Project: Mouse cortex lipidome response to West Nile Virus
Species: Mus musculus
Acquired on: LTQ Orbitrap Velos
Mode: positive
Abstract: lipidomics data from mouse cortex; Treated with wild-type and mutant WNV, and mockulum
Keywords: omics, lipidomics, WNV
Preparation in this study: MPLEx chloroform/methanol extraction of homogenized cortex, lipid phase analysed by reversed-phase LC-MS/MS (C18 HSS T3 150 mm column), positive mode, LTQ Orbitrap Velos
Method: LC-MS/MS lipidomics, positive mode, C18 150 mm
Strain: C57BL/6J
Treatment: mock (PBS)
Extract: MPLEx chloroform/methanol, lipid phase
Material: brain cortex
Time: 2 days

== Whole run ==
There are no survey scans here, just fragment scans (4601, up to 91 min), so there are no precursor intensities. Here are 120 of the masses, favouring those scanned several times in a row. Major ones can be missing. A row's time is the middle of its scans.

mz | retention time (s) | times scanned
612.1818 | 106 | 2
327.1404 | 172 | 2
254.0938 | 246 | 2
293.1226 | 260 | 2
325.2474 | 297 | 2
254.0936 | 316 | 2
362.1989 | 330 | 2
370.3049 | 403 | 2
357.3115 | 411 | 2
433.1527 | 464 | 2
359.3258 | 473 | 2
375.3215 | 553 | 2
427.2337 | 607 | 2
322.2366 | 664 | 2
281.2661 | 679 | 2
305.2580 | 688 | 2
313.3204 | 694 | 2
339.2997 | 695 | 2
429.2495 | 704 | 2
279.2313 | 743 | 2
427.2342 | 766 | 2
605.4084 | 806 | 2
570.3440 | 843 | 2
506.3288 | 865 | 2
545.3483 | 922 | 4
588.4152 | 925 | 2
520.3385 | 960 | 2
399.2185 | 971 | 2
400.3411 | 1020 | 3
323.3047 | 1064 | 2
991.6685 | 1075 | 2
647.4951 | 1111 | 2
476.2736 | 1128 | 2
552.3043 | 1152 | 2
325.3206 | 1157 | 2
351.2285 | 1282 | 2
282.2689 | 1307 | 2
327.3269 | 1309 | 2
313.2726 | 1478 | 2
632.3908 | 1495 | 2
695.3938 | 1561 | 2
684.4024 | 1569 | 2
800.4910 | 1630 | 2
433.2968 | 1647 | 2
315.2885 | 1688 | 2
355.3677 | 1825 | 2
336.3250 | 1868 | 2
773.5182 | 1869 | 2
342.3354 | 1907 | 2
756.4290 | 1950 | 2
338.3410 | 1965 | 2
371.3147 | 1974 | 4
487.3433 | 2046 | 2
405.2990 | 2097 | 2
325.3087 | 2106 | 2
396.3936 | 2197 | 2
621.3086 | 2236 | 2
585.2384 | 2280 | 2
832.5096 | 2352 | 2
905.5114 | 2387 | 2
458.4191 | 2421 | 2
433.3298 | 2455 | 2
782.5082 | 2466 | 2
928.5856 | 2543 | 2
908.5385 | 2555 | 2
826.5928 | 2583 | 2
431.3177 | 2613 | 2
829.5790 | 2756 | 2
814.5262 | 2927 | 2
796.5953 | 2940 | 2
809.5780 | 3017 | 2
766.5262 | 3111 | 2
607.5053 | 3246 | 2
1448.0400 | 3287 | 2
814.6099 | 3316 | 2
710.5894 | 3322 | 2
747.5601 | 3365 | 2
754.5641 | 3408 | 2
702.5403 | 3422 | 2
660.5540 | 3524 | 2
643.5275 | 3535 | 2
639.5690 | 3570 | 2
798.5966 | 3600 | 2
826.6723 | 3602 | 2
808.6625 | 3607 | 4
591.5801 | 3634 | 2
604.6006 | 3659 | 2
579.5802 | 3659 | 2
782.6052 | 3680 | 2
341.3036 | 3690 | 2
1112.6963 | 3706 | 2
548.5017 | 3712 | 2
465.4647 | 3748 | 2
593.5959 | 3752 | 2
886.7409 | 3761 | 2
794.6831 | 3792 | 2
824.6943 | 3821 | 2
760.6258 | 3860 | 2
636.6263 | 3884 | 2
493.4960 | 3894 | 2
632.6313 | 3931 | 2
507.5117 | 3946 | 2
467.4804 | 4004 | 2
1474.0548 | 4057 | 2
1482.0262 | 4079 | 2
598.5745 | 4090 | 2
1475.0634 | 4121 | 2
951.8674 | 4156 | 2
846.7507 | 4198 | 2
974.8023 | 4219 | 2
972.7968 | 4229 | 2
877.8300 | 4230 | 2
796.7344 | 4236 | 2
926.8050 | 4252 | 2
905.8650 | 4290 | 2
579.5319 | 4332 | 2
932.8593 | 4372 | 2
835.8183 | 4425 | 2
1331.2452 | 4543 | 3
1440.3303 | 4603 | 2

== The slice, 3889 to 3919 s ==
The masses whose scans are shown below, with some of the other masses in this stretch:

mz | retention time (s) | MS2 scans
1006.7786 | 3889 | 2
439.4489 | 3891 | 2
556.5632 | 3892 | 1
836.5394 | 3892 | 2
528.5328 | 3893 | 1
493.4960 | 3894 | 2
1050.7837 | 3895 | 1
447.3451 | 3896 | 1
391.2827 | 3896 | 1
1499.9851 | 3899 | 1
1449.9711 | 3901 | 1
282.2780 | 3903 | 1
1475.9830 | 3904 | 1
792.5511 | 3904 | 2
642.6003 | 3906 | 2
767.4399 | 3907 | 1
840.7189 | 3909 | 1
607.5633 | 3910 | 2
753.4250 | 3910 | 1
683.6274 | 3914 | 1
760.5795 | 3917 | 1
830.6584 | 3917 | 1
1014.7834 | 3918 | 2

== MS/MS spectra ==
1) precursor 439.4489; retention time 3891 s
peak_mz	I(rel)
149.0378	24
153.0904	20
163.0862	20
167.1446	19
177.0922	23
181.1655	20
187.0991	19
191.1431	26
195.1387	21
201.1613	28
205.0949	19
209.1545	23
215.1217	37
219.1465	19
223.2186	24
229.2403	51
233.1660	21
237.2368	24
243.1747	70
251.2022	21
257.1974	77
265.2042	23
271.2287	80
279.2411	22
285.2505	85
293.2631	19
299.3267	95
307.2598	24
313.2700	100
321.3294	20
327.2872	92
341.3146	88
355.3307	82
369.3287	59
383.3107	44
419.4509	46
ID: Ion formula C29H59O2+; adduct and structure open. A better scan would help confirm this. Some main peaks are unassigned, so the spectrum may be mixed.

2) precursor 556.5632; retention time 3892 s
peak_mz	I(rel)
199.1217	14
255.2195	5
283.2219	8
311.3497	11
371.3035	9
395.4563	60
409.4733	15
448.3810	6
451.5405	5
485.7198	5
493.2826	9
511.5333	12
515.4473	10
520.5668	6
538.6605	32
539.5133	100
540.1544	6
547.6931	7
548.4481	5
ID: Ion formula probably C35H74NO3+. A better scan would help confirm this. Some main peaks are unassigned, so the spectrum may be mixed.

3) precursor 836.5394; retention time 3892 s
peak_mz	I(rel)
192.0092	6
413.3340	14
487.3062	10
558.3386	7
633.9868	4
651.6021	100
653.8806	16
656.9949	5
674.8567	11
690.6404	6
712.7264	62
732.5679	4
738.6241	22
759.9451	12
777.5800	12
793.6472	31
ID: Ion formula C46H79NO10P+; adduct and structure open. A better scan would help confirm this.

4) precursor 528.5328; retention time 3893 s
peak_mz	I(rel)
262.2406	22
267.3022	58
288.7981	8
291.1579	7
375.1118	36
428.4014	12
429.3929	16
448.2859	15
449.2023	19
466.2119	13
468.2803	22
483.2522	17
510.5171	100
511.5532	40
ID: Ion formula probably C33H70NO3+. This ion alone may not settle the call.

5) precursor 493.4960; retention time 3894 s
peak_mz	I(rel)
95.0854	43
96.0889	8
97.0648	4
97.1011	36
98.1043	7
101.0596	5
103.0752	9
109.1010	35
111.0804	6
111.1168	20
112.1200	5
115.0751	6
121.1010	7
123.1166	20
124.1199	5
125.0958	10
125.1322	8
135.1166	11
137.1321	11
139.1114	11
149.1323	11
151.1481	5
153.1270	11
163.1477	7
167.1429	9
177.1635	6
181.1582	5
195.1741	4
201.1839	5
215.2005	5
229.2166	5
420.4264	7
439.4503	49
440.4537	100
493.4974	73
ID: Ion formula probably C33H65O2+. This ion alone may not settle the call. Confidence 0.62.
Peak assignments: 95.0854: C7H11+; 97.0648: C6H9O+; 97.1011: C7H13+; 101.0596: C5H9O2+; 103.0752: C5H11O2+; 109.1010: C8H13+; 111.0804: C7H11O+; 111.1168: C8H15+; 115.0751: C6H11O2+; 121.1010: C9H13+; 123.1166: C9H15+; 125.0958: C8H13O+; 125.1322: C9H17+; 135.1166: C10H15+; 137.1321: C10H17+; 139.1114: C9H15O+; 149.1323: C11H17+; 151.1481: C11H19+; 153.1270: C10H17O+; 163.1477: C12H19+; 167.1429: C11H19O+; 177.1635: C13H21+; 181.1582: C12H21O+; 195.1741: C13H23O+; 201.1839: C12H25O2+; 215.2005: C13H27O2+; 229.2166: C14H29O2+; 439.4503: C29H59O2+ (loss of C4H6); 493.4974: C33H65O2+ precursor

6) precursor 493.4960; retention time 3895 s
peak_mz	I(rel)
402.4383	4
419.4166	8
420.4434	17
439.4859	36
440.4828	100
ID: Ion formula probably C33H65O2+. This ion alone may not settle the call. Some main peaks are unassigned, so the spectrum may be mixed.

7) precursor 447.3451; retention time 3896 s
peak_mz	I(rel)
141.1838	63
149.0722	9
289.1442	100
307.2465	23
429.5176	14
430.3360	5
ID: Ion formula probably C28H47O4+. A better scan would help confirm this. Some main peaks are unassigned, so the spectrum may be mixed.

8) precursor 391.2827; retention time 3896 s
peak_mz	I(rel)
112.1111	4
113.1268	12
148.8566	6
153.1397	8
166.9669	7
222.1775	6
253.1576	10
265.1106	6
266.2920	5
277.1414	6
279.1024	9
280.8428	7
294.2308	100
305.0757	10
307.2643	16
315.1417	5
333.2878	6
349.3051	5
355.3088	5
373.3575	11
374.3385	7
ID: Ion formula probably C24H39O4+. A better scan would help confirm this. Some main peaks are unassigned, so the spectrum may be mixed.

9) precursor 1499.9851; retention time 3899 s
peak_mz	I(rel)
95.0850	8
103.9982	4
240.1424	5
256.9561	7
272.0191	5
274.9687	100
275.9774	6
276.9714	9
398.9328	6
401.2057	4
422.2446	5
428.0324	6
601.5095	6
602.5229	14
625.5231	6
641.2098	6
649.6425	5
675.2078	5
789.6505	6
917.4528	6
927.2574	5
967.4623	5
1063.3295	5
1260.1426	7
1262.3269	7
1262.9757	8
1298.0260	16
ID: Ion formula probably C83H146NaO17P2+. A better scan would help confirm this. Confidence 0.73.
Peak assignments: 95.0850: C7H11+; 274.9687: C3H10NaO9P2+; 398.9328: C4H10NaO16P2+; 401.2057: C18H35NaO6P+

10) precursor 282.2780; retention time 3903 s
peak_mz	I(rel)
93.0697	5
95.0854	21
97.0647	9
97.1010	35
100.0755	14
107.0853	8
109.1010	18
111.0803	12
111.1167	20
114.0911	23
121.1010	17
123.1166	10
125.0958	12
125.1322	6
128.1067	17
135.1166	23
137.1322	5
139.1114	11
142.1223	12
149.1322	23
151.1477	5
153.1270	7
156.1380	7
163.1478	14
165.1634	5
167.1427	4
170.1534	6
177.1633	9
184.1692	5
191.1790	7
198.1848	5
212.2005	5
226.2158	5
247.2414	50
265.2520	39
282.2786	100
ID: Tentatively the lipid FA 18:1 amide (C18H35NO, [M+H]+). Confidence 0.53.
Peak assignments: 93.0697: C7H9+; 95.0854: C7H11+; 97.0647: C6H9O+; 97.1010: C7H13+; 100.0755: C5H10NO+; 107.0853: C8H11+; 109.1010: C8H13+; 111.0803: C7H11O+; 111.1167: C8H15+; 114.0911: C6H12NO+; 121.1010: C9H13+; 123.1166: C9H15+; 125.0958: C8H13O+; 125.1322: C9H17+; 128.1067: C7H14NO+; 135.1166: C10H15+; 137.1322: C10H17+; 139.1114: C9H15O+; 142.1223: C8H16NO+; 149.1322: C11H17+; 151.1477: C11H19+; 153.1270: C10H17O+; 156.1380: C9H18NO+; 165.1634: C12H21+; 167.1427: C11H19O+; 170.1534: C10H20NO+; 184.1692: C11H22NO+ (loss of C7H14); 198.1848: C12H24NO+ (loss of C6H12); 212.2005: C13H26NO+ (loss of C5H10); 226.2158: C14H28NO+ (loss of C4H8); 247.2414: C18H31+ (loss of H2O + NH3); 265.2520: C18H33O+ (loss of NH3); 282.2786: C18H36NO+ precursor

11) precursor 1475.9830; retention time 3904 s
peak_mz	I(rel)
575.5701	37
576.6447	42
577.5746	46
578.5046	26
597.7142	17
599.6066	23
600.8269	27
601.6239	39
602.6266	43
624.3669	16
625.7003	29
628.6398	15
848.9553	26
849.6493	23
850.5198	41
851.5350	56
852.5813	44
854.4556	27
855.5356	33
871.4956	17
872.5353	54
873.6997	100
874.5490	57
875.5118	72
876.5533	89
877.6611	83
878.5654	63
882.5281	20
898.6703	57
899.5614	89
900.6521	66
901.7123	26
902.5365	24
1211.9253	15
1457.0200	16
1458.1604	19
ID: Ion formula probably C81H144NaO17P2+. The selected precursor is its M+2 isotope peak.

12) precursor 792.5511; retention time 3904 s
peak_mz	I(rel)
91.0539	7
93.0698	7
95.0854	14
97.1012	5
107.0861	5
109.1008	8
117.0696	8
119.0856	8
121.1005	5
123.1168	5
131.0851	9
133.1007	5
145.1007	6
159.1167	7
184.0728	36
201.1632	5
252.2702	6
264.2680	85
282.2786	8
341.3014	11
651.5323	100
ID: Ion formula C45H79NO8P+; adduct and structure open. Confidence 1.00.
Peak assignments: 91.0539: C7H7+; 93.0698: C7H9+; 95.0854: C7H11+; 97.1012: C7H13+; 107.0861: C8H11+; 109.1008: C8H13+; 117.0696: C9H9+; 119.0856: C9H11+; 121.1005: C9H13+; 123.1168: C9H15+; 131.0851: C10H11+; 133.1007: C10H13+; 145.1007: C11H13+; 159.1167: C12H15+; 184.0728: C5H15NO4P+; 201.1632: C15H21+; 264.2680: C18H34N+; 282.2786: C18H36NO+

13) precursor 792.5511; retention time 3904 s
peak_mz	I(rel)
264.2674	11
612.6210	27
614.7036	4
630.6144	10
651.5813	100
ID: Ion formula C45H79NO8P+; adduct and structure open. A better scan would help confirm this.

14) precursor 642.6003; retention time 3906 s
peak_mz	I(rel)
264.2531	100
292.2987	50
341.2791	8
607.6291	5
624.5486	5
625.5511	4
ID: Ion formula probably C39H80NO5+. Some main peaks are unassigned, so the spectrum may be mixed.

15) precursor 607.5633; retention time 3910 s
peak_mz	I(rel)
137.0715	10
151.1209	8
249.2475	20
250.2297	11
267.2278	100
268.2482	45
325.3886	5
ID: Ion formula C39H75O4+; adduct and structure open. A better scan would help confirm this.

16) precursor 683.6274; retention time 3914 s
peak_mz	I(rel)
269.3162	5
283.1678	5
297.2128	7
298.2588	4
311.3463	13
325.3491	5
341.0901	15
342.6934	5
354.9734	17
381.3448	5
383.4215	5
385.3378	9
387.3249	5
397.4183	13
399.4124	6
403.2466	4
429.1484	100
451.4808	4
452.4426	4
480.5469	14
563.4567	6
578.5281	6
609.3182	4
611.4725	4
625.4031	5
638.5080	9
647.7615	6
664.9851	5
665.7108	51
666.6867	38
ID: Ion formula probably C41H83N2O5+. This ion alone may not settle the call. Some main peaks are unassigned, so the spectrum may be mixed.

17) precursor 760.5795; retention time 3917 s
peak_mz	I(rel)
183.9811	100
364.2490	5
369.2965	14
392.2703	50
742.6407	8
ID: Ion formula probably C42H83NO8P+. A better scan would help confirm this.

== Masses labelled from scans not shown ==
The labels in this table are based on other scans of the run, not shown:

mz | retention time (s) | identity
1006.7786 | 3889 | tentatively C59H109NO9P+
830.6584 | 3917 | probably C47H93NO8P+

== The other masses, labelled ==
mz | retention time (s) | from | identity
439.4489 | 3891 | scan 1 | probably C29H59O2+ (the spectrum may be mixed)
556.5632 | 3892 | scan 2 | tentatively C35H74NO3+ (the spectrum may be mixed)
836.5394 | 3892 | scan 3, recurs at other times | probably C46H79NO10P+ (perhaps background, or a peak's tail)
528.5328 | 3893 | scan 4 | tentatively C33H70NO3+
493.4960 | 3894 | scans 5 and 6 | tentatively C33H65O2+
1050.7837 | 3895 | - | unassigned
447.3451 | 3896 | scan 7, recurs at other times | tentatively C28H47O4+ (the spectrum may be mixed) (perhaps background, or a peak's tail)
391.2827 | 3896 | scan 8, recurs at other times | tentatively C24H39O4+ (the spectrum may be mixed) (perhaps background, or a peak's tail)
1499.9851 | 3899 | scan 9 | tentatively C83H146NaO17P2+
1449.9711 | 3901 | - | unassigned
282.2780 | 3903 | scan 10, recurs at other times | tentatively FA 18:1 amide, C18H35NO [M+H]+, usually a lab contaminant (perhaps background, or a peak's tail)
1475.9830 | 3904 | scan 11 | perhaps an isotope peak of C81H144NaO17P2+
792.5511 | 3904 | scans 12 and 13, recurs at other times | C45H79NO8P+ (perhaps background, or a peak's tail)
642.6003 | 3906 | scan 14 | tentatively C39H80NO5+ (the spectrum may be mixed)
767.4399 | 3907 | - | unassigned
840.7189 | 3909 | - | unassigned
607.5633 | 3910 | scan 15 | probably C39H75O4+
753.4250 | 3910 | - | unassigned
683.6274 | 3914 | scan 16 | tentatively C41H83N2O5+ (the spectrum may be mixed)
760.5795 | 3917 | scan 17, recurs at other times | tentatively C42H83NO8P+ (perhaps background, or a peak's tail)
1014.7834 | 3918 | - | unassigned